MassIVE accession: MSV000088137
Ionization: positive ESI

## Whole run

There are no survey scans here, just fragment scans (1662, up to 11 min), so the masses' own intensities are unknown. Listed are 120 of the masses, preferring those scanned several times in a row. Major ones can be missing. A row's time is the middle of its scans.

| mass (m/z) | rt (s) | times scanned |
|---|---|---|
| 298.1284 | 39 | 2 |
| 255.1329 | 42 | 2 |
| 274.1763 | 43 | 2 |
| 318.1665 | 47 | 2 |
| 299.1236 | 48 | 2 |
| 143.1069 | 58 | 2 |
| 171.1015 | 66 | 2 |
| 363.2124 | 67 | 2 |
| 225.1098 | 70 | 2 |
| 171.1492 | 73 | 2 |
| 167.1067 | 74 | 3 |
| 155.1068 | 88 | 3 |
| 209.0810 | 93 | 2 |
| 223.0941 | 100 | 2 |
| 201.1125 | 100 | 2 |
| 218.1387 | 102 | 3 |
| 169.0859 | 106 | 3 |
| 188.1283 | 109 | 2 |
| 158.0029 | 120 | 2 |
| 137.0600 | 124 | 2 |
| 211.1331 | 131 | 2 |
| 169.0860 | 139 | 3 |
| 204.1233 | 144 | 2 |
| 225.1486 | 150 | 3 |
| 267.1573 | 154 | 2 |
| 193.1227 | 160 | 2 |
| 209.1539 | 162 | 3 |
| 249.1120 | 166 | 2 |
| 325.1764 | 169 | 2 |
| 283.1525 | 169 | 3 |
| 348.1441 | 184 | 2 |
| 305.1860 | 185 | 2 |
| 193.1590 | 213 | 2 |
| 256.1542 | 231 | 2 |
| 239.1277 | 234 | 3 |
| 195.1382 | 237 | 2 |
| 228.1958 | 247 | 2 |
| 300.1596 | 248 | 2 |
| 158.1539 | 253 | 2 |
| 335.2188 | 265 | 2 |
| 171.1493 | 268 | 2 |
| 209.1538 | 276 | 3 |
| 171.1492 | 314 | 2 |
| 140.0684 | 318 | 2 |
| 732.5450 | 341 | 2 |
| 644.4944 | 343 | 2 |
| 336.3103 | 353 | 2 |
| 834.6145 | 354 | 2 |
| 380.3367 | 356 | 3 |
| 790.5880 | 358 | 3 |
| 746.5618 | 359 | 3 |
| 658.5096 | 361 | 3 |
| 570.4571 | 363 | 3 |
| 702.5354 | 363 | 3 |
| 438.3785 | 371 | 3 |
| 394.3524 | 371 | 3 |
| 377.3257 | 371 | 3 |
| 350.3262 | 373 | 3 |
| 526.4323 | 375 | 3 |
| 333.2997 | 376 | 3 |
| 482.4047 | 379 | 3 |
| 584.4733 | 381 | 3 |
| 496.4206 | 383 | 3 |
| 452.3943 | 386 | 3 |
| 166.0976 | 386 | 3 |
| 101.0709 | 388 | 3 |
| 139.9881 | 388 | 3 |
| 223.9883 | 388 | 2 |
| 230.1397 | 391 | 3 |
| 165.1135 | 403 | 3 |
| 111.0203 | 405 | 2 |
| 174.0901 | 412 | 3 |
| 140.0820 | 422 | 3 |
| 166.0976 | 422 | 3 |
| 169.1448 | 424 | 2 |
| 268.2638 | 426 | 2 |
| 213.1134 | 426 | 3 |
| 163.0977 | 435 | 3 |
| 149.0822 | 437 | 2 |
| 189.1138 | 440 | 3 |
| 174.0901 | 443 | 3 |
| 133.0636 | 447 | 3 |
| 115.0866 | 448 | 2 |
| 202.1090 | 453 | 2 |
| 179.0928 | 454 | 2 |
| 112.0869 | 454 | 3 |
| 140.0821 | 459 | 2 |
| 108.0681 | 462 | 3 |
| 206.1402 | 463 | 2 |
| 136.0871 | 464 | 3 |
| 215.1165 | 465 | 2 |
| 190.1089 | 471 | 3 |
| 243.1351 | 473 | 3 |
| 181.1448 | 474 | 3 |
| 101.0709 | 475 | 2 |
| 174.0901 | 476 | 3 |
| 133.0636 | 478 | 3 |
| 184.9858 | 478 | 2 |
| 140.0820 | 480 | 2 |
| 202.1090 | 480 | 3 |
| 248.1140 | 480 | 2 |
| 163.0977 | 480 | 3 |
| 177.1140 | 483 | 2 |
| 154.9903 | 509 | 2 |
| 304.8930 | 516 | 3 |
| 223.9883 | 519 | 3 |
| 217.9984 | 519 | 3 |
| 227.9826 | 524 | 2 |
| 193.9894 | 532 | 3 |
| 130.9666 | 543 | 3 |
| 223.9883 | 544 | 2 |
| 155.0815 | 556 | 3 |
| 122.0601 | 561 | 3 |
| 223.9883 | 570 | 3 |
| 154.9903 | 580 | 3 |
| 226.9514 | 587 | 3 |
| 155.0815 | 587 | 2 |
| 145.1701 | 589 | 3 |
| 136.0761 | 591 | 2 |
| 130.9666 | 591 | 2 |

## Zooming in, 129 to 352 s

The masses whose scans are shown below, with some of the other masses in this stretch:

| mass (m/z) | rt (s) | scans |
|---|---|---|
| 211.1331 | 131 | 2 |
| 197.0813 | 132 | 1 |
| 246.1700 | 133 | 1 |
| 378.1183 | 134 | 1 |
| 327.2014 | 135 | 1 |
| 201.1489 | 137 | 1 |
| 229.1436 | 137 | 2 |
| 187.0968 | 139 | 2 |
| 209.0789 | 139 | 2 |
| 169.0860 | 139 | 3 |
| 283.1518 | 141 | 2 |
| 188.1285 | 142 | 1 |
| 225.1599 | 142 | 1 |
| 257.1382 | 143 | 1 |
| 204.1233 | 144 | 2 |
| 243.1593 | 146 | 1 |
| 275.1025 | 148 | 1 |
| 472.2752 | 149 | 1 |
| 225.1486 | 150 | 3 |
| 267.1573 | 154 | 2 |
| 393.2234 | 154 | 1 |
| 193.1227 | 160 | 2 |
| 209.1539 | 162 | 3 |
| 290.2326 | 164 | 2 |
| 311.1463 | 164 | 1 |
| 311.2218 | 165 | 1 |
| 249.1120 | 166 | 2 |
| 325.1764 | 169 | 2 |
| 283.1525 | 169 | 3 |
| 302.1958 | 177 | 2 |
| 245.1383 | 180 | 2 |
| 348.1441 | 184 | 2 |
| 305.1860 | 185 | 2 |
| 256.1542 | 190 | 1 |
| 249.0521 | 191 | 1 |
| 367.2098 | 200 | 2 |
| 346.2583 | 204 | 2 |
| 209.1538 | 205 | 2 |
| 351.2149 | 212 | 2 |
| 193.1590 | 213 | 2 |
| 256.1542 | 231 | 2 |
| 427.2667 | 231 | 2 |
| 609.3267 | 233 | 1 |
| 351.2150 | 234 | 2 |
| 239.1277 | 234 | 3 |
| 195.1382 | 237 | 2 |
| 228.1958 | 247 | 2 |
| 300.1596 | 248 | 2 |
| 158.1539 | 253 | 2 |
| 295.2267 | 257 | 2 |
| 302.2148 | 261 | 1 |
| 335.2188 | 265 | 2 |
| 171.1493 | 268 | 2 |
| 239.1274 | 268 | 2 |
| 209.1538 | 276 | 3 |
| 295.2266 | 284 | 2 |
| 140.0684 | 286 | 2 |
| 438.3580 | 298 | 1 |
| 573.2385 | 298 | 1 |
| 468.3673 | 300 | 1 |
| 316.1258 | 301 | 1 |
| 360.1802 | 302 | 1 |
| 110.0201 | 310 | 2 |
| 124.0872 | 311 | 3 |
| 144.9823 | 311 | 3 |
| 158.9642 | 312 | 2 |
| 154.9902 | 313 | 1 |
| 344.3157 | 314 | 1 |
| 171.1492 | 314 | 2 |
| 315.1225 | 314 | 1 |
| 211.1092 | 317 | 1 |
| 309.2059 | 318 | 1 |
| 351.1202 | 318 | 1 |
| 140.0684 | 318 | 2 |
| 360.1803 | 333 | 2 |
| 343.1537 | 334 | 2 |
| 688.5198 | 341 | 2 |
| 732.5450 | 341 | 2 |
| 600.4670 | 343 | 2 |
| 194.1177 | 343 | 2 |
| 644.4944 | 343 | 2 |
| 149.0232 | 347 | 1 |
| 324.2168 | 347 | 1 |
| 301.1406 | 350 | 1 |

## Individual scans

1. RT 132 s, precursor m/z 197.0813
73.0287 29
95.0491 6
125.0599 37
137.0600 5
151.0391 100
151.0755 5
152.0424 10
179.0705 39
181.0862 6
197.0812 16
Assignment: Ion C10H13O4+, likely [M+H]+ of C10H12O4; structure open. (p = 0.99). Class: Organooxygen compounds.
Possible structures for C10H12O4 [M+H]+ (probability): beta-Hydroxypropiovanillone, COc1cc(C(=O)CCO)ccc1O: 0.12 | none of these: 0.88
Peak formulas, by exact mass: m/z 73.0287 C3H5O2+ | m/z 95.0491 C6H7O+ | m/z 125.0599 C7H9O2+ | m/z 137.0600 C8H9O2+ | m/z 151.0391 C8H7O3+ | m/z 151.0755 C9H11O2+ | m/z 179.0705 C10H11O3+ | m/z 197.0812 C10H13O4+ (precursor)

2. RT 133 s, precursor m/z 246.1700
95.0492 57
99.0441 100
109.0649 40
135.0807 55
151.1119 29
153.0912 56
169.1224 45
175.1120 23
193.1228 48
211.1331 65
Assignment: The ion is C12H24NO4+. (p = 1.00).
Peak formulas, by exact mass: m/z 95.0492 C6H7O+ | m/z 99.0441 C5H7O2+ | m/z 109.0649 C7H9O+ | m/z 135.0807 C9H11O+ | m/z 151.1119 C10H15O+ | m/z 153.0912 C9H13O2+ | m/z 169.1224 C10H17O2+ | m/z 175.1120 C12H15O+ | m/z 193.1228 C12H17O2+ | m/z 211.1331 C12H19O3+

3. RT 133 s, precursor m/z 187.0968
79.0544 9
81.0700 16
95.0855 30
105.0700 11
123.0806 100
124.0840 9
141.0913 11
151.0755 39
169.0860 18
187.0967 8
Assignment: Ion C9H15O4+, likely [M+H]+ of C9H14O4; structure open. (p = 0.96).
Peak formulas, by exact mass: m/z 79.0544 C6H7+ | m/z 81.0700 C6H9+ | m/z 95.0855 C7H11+ | m/z 105.0700 C8H9+ | m/z 123.0806 C8H11O+ | m/z 141.0913 C8H13O2+ | m/z 151.0755 C9H11O2+ | m/z 169.0860 C9H13O3+ | m/z 187.0967 C9H15O4+ (precursor)

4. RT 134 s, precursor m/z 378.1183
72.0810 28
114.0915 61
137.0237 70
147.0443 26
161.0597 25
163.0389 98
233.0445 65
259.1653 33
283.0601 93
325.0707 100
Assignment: The ion is C18H20NO8+. (p = 0.99).
Peak formulas, by exact mass: m/z 137.0237 C7H5O3+ | m/z 147.0443 C9H7O2+ | m/z 161.0597 C10H9O2+ | m/z 163.0389 C9H7O3+ | m/z 233.0445 C12H9O5+ | m/z 283.0601 C16H11O5+ | m/z 325.0707 C18H13O6+

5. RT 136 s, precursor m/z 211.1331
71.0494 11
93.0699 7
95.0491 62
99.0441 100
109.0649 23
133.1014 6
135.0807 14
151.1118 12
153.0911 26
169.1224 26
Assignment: The ion is C12H19O3+. (p = 1.00).
Peak formulas, by exact mass: m/z 71.0494 C4H7O+ | m/z 93.0699 C7H9+ | m/z 95.0491 C6H7O+ | m/z 99.0441 C5H7O2+ | m/z 109.0649 C7H9O+ | m/z 133.1014 C10H13+ | m/z 135.0807 C9H11O+ | m/z 151.1118 C10H15O+ | m/z 153.0911 C9H13O2+ | m/z 169.1224 C10H17O2+

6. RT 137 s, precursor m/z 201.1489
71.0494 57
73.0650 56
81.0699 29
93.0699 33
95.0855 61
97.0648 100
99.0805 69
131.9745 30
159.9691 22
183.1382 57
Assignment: Level 4: C11H21O3+.
Peak formulas, by exact mass: m/z 71.0494 C4H7O+ | m/z 73.0650 C4H9O+ | m/z 81.0699 C6H9+ | m/z 93.0699 C7H9+ | m/z 95.0855 C7H11+ | m/z 97.0648 C6H9O+ | m/z 99.0805 C6H11O+ | m/z 183.1382 C11H19O2+

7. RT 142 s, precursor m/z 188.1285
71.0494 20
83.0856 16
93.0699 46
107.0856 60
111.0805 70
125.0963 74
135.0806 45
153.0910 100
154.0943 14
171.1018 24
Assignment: Ion C9H18NO3+, likely [M+NH4]+ of C9H14O3; structure open. (p = 0.94).
Peak formulas, by exact mass: m/z 71.0494 C4H7O+ | m/z 83.0856 C6H11+ | m/z 93.0699 C7H9+ | m/z 107.0856 C8H11+ | m/z 111.0805 C7H11O+ | m/z 125.0963 C8H13O+ | m/z 135.0806 C9H11O+ | m/z 153.0910 C9H13O2+ | m/z 171.1018 C9H15O3+

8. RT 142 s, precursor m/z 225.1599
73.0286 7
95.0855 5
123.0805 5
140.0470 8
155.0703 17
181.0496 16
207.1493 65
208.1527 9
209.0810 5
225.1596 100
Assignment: Ion C12H21N2O2+, likely [M+H]+ of C12H20N2O2; structure open. (p = 0.97).
Peak formulas, by exact mass: m/z 73.0286 C3H5O2+ | m/z 95.0855 C7H11+ | m/z 123.0805 C8H11O+ | m/z 207.1493 C12H19N2O+ | m/z 225.1596 C12H21N2O2+ (precursor)

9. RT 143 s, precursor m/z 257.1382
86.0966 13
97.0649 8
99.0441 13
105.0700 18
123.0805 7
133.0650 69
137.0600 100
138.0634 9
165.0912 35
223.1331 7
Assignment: Formula only (level 4): ion C13H21O5+; adduct uncertain.
Peak formulas, by exact mass: m/z 97.0649 C6H9O+ | m/z 99.0441 C5H7O2+ | m/z 105.0700 C8H9+ | m/z 123.0805 C8H11O+ | m/z 133.0650 C9H9O+ | m/z 137.0600 C8H9O2+ | m/z 165.0912 C10H13O2+

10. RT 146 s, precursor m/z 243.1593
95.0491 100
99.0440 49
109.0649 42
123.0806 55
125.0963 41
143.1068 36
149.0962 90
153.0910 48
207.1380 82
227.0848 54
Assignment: Precursor ion composition C13H23O4+; no structure assigned.
Peak formulas, by exact mass: m/z 95.0491 C6H7O+ | m/z 99.0440 C5H7O2+ | m/z 109.0649 C7H9O+ | m/z 123.0806 C8H11O+ | m/z 125.0963 C8H13O+ | m/z 143.1068 C8H15O2+ | m/z 149.0962 C10H13O+ | m/z 153.0910 C9H13O2+ | m/z 207.1380 C13H19O2+

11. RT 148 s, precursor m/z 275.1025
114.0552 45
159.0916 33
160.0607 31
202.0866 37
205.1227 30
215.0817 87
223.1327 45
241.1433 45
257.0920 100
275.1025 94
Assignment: Ion C14H15N2O4+, likely [M+H]+ of C14H14N2O4; structure open. (p = 0.84).
Peak formulas, by exact mass: m/z 114.0552 C5H8NO2+ | m/z 159.0916 C10H11N2+ | m/z 160.0607 C6H10NO4+ | m/z 202.0866 C12H12NO2+ | m/z 215.0817 C12H11N2O2+ | m/z 257.0920 C14H13N2O3+ | m/z 275.1025 C14H15N2O4+ (precursor)

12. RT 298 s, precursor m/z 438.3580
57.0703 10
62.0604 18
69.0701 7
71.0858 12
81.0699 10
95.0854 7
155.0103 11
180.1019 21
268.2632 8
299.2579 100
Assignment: Tentative composition C26H48NO4+. A better scan would help confirm this. (p = 0.70).
Peak formulas, by exact mass: m/z 57.0703 C4H9+ | m/z 62.0604 C2H8NO+ | m/z 69.0701 C5H9+ | m/z 71.0858 C5H11+ | m/z 81.0699 C6H9+ | m/z 95.0854 C7H11+ | m/z 180.1019 C10H14NO2+ | m/z 268.2632 C17H34NO+ | m/z 299.2579 C18H35O3+

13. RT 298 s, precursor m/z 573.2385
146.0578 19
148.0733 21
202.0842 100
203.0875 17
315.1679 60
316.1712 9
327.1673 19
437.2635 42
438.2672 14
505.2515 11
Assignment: Tentative composition C33H34FN2O6+. A better scan would help confirm this. (p = 0.72).
Peak formulas, by exact mass: m/z 315.1679 C15H25NO6+• | m/z 327.1673 C16H25NO6+• | m/z 437.2635 C32H34F+

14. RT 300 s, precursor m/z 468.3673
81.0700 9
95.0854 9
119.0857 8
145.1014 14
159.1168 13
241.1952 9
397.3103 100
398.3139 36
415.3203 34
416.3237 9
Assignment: Likely trihydroxycholestanoic acid, CC(CCCC(C)C1CCC2C3C(O)CC4CC(O)CCC4(C)C3CC(O)C12C)C(=O)O (C27H46O5, [M+NH4]+). (p = 0.75). Class: Steroids and steroid derivatives.
Possible structures for C27H46O5 [M+NH4]+ (probability): trihydroxycholestanoic acid, CC(CCCC(C)C1CCC2C3C(O)CC4CC(O)CCC4(C)C3CC(O)C12C)C(=O)O: 0.75 | CC(CCCC(C)C1CC(O)C2C3C(O)CC4CC(O)CCC4(C)C3CCC12C)C(=O)O: 0.03 | none of these: 0.22
Peak formulas, by exact mass: m/z 81.0700 C6H9+ | m/z 95.0854 C7H11+ | m/z 119.0857 C9H11+ | m/z 145.1014 C11H13+ | m/z 159.1168 C12H15+ | m/z 241.1952 C18H25+ | m/z 397.3103 C27H41O2+ | m/z 415.3203 C27H43O3+

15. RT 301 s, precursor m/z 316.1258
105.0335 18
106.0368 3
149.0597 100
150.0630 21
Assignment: Tentative composition C18H19O5+. The selected precursor is its M+1 isotope peak. (p = 0.81)

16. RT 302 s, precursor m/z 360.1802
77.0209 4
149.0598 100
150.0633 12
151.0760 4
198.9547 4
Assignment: Tentative composition C20H26NO5+. (p = 0.83).
Peak formulas, by exact mass: m/z 149.0598 C9H9O2+

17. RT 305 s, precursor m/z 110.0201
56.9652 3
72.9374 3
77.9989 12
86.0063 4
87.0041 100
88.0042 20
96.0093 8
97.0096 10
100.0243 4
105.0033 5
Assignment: Reads as inorganic or metal-containing ion. (p = 0.91)

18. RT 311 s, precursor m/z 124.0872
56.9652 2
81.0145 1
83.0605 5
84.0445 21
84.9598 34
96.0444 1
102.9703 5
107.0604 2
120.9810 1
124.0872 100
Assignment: Tentative composition C6H10N3+. This spectrum alone may not be enough to confirm it.

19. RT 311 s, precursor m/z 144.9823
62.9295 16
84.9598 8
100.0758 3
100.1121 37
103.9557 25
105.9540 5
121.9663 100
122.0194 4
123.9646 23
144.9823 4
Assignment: Reads as inorganic or metal-containing ion. (p = 0.80)

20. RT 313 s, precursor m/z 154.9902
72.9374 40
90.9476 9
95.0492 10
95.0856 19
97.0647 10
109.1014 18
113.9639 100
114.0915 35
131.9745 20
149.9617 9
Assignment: Reads as iron adduct ion (FeC4H7N2O+). (p = 0.96)

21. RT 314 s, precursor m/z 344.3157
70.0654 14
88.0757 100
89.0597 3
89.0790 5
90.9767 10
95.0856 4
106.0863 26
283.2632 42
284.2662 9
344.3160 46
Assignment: Tentatively N,N-bis(2-hydroxyethyl)hexadecanamide, CCCCCCCCCCCCCCCC(=O)N(CCO)CCO or a related isomer (C20H41NO3, [M+H]+). (p = 0.65).
Peak formulas, by exact mass: m/z 70.0654 C4H8N+ | m/z 88.0757 C4H10NO+ | m/z 106.0863 C4H12NO2+ | m/z 283.2632 C18H35O2+ | m/z 344.3160 C20H42NO3+ (precursor)

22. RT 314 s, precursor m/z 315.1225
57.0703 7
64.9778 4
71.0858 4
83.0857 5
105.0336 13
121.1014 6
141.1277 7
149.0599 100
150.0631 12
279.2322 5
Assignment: Likely Diethylene glycol dibenzoate, O=C(OCCOCCOC(=O)c1ccccc1)c1ccccc1 (C18H18O5, [M+H]+). (p = 0.80).
Possible structures for C18H18O5 [M+H]+ (probability): Diethylene glycol dibenzoate, O=C(OCCOCCOC(=O)c1ccccc1)c1ccccc1: 0.80 | none of these: 0.20
Peak formulas, by exact mass: m/z 57.0703 C4H9+ | m/z 71.0858 C5H11+ | m/z 83.0857 C6H11+ | m/z 105.0336 C7H5O+ benzoyl | m/z 121.1014 C9H13+ | m/z 149.0599 C9H9O2+

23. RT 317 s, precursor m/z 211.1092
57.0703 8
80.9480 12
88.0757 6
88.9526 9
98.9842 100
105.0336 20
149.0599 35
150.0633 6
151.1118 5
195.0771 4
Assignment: Tentative composition C8H20O4P+. (p = 0.71). Class: Organic phosphoric acids and derivatives.
Peak formulas, by exact mass: m/z 57.0703 C4H9+ | m/z 98.9842 H4O4P+

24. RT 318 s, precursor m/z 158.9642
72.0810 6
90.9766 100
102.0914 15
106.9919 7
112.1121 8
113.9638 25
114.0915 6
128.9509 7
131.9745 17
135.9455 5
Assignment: Reads as salt cluster ion. A better scan would help confirm this. (p = 0.78)

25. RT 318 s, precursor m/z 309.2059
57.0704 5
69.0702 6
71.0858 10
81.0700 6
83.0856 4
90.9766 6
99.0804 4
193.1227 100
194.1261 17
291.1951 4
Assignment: Ion C18H29O4+, likely [M+H]+ of C18H28O4; structure open. (p = 0.85).
Peak formulas, by exact mass: m/z 57.0704 C4H9+ | m/z 69.0702 C5H9+ | m/z 71.0858 C5H11+ | m/z 81.0700 C6H9+ | m/z 83.0856 C6H11+ | m/z 99.0804 C6H11O+ | m/z 193.1227 C12H17O2+ | m/z 291.1951 C18H27O3+

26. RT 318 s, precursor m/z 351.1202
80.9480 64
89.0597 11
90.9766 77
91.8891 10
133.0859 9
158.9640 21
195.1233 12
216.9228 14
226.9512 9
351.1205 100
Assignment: The ion is C19H20NaO5+. Another ion of the same compound would help confirm this. Some main peaks are unassigned, so the spectrum may be mixed.

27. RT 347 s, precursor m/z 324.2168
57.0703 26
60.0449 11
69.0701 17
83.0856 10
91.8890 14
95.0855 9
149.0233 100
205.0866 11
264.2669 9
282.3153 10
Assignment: Ion C18H30NO4+, likely [M+NH4]+ of C18H26O4; structure open. (p = 0.82).
Peak formulas, by exact mass: m/z 57.0703 C4H9+ | m/z 69.0701 C5H9+ | m/z 83.0856 C6H11+ | m/z 95.0855 C7H11+ | m/z 149.0233 C8H5O3+

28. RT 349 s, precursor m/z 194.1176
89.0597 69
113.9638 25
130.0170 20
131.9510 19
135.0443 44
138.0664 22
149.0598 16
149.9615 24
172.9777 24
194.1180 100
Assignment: Tentative composition C11H16NO2+.

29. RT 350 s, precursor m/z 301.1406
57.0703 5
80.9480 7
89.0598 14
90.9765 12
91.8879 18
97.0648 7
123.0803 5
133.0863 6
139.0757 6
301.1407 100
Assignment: Tentative composition C16H22NaO4+. A better scan would help confirm this. (p = 0.78).
Possible structures for C16H22O4 [M+Na]+ (probability): CCCCCCOc1ccc(C(=O)CCC(=O)O)cc1: 0.22 | 4-(nonanoyloxy)benzoic acid, CCCCCCCCC(=O)Oc1ccc(C(=O)O)cc1: 0.03 | none of these: 0.75
Peak formulas, by exact mass: m/z 57.0703 C4H9+ | m/z 97.0648 C6H9O+ | m/z 123.0803 C8H11O+ | m/z 139.0757 C8H11O2+ | m/z 301.1407 C16H22NaO4+ (precursor)

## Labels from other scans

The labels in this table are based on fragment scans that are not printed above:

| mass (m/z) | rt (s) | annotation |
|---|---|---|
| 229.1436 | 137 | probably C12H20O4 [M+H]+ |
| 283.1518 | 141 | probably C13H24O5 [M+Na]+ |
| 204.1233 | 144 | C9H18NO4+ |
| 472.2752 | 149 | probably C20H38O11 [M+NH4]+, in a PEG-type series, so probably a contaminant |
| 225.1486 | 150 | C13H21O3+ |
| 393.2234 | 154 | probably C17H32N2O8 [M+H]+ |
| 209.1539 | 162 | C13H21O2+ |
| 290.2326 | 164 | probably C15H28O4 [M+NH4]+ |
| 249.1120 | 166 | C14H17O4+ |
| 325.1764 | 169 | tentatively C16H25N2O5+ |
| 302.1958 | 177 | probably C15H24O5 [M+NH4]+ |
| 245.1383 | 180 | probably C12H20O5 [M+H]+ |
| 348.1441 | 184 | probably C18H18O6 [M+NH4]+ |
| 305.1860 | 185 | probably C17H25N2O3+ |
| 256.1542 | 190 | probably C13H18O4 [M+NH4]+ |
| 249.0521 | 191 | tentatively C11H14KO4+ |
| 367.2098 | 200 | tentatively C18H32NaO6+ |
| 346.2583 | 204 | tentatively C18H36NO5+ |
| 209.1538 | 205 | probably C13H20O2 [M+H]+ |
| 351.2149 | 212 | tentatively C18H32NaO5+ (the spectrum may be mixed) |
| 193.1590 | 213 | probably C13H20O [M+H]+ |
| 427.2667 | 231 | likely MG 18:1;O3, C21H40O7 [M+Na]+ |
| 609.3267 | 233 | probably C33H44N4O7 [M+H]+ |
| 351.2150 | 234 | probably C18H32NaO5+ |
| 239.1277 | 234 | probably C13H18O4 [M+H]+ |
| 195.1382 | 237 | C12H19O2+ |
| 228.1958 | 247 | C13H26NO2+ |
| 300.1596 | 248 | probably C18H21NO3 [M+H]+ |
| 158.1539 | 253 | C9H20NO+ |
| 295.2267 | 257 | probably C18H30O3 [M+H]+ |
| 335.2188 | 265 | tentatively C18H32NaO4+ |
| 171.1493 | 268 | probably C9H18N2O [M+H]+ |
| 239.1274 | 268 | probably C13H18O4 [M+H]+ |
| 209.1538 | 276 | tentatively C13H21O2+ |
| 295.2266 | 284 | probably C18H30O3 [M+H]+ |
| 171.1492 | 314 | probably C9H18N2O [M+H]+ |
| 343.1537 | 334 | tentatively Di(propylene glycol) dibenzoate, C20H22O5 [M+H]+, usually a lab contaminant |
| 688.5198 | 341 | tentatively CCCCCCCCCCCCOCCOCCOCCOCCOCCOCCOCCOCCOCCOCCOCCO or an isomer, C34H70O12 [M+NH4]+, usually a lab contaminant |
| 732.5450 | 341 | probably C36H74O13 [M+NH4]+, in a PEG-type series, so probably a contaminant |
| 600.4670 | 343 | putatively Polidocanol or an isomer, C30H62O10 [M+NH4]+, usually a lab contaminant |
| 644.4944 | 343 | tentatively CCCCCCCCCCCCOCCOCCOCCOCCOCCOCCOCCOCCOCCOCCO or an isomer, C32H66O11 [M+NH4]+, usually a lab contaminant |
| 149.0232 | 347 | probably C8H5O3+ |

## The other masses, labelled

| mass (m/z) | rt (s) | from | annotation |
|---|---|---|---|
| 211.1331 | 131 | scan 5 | C12H19O3+ |
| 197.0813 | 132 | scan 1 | probably C10H12O4 [M+H]+ |
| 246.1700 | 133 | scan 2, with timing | probably [M+NH4]+ of the molecule that gives 229.1436 (C12H20O4) |
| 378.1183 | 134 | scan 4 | C18H20NO8+ |
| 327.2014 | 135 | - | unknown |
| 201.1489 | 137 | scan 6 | C11H21O3+ |
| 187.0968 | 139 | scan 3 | probably C9H14O4 [M+H]+ |
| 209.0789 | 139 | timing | probably [M+Na]+ of the molecule that gives 187.0968 (C9H14O4) |
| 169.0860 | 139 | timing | probably [M+H-H2O]+ of the molecule that gives 187.0968 (C9H14O4) |
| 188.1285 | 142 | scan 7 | probably C9H14O3 [M+NH4]+ |
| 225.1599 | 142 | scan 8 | probably C12H20N2O2 [M+H]+ |
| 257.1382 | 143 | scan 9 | C13H21O5+ |
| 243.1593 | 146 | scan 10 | C13H23O4+ |
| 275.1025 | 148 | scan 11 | probably C14H14N2O4 [M+H]+ |
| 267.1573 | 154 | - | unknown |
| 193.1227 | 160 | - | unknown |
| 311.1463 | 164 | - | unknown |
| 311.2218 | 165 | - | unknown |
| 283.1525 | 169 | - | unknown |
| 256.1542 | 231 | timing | probably [M+NH4]+ of the molecule that gives 239.1277 (C13H18O4) |
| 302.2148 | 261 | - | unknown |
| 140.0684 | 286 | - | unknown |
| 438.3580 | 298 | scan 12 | tentatively C26H48NO4+ |
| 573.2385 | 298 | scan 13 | tentatively C33H34FN2O6+ |
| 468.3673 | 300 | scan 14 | likely trihydroxycholestanoic acid, C27H46O5 [M+NH4]+ |
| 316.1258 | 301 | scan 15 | perhaps an isotope peak of C18H19O5+ |
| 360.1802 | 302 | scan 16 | tentatively C20H26NO5+ |
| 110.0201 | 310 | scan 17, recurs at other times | probably an inorganic or metal-containing ion (perhaps background, or a peak's tail) |
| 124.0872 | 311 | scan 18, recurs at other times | tentatively C6H10N3+ (perhaps background, or a peak's tail) |
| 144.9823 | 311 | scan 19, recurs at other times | probably an inorganic or metal-containing ion (perhaps background, or a peak's tail) |
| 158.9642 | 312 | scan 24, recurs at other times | probably a salt cluster ion (perhaps background, or a peak's tail) |
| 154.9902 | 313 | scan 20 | probably an iron adduct ion |
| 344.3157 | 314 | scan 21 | tentatively N,N-bis(2-hydroxyethyl)hexadecanamide or an isomer, C20H41NO3 [M+H]+, usually a lab contaminant |
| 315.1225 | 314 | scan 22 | likely Diethylene glycol dibenzoate, C18H18O5 [M+H]+, usually a lab contaminant |
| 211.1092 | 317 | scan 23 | tentatively C8H20O4P+ |
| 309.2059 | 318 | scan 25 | probably C18H28O4 [M+H]+ |
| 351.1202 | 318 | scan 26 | probably C19H20NaO5+ (the spectrum may be mixed) |
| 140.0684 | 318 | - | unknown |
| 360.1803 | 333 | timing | probably [M+NH4]+ of the molecule that gives 343.1537 (tentatively Di(propylene glycol) dibenzoate), usually a lab contaminant |
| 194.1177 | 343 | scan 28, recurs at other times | tentatively C11H16NO2+ (perhaps background, or a peak's tail) |
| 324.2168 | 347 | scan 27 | probably C18H26O4 [M+NH4]+ |
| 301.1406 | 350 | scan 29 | tentatively C16H22NaO4+ |

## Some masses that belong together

- At 137 s, 2 masses probably come from one molecule, C12H20O4: 229.1436 [M+H]+ and 246.1700 [M+NH4]+.
- At 139 s, 3 masses probably come from one molecule, C9H14O4: 187.0968 [M+H]+, 209.0789 [M+Na]+ and 169.0860 [M+H-H2O]+.
- At 234 s, 2 masses probably come from one molecule, C13H18O4: 239.1277 [M+H]+ and 256.1542 [M+NH4]+.
- At 334 s, 2 masses probably come from one molecule, tentatively Di(propylene glycol) dibenzoate (C20H22O5), usually a lab contaminant: 343.1537 [M+H]+ and 360.1803 [M+NH4]+.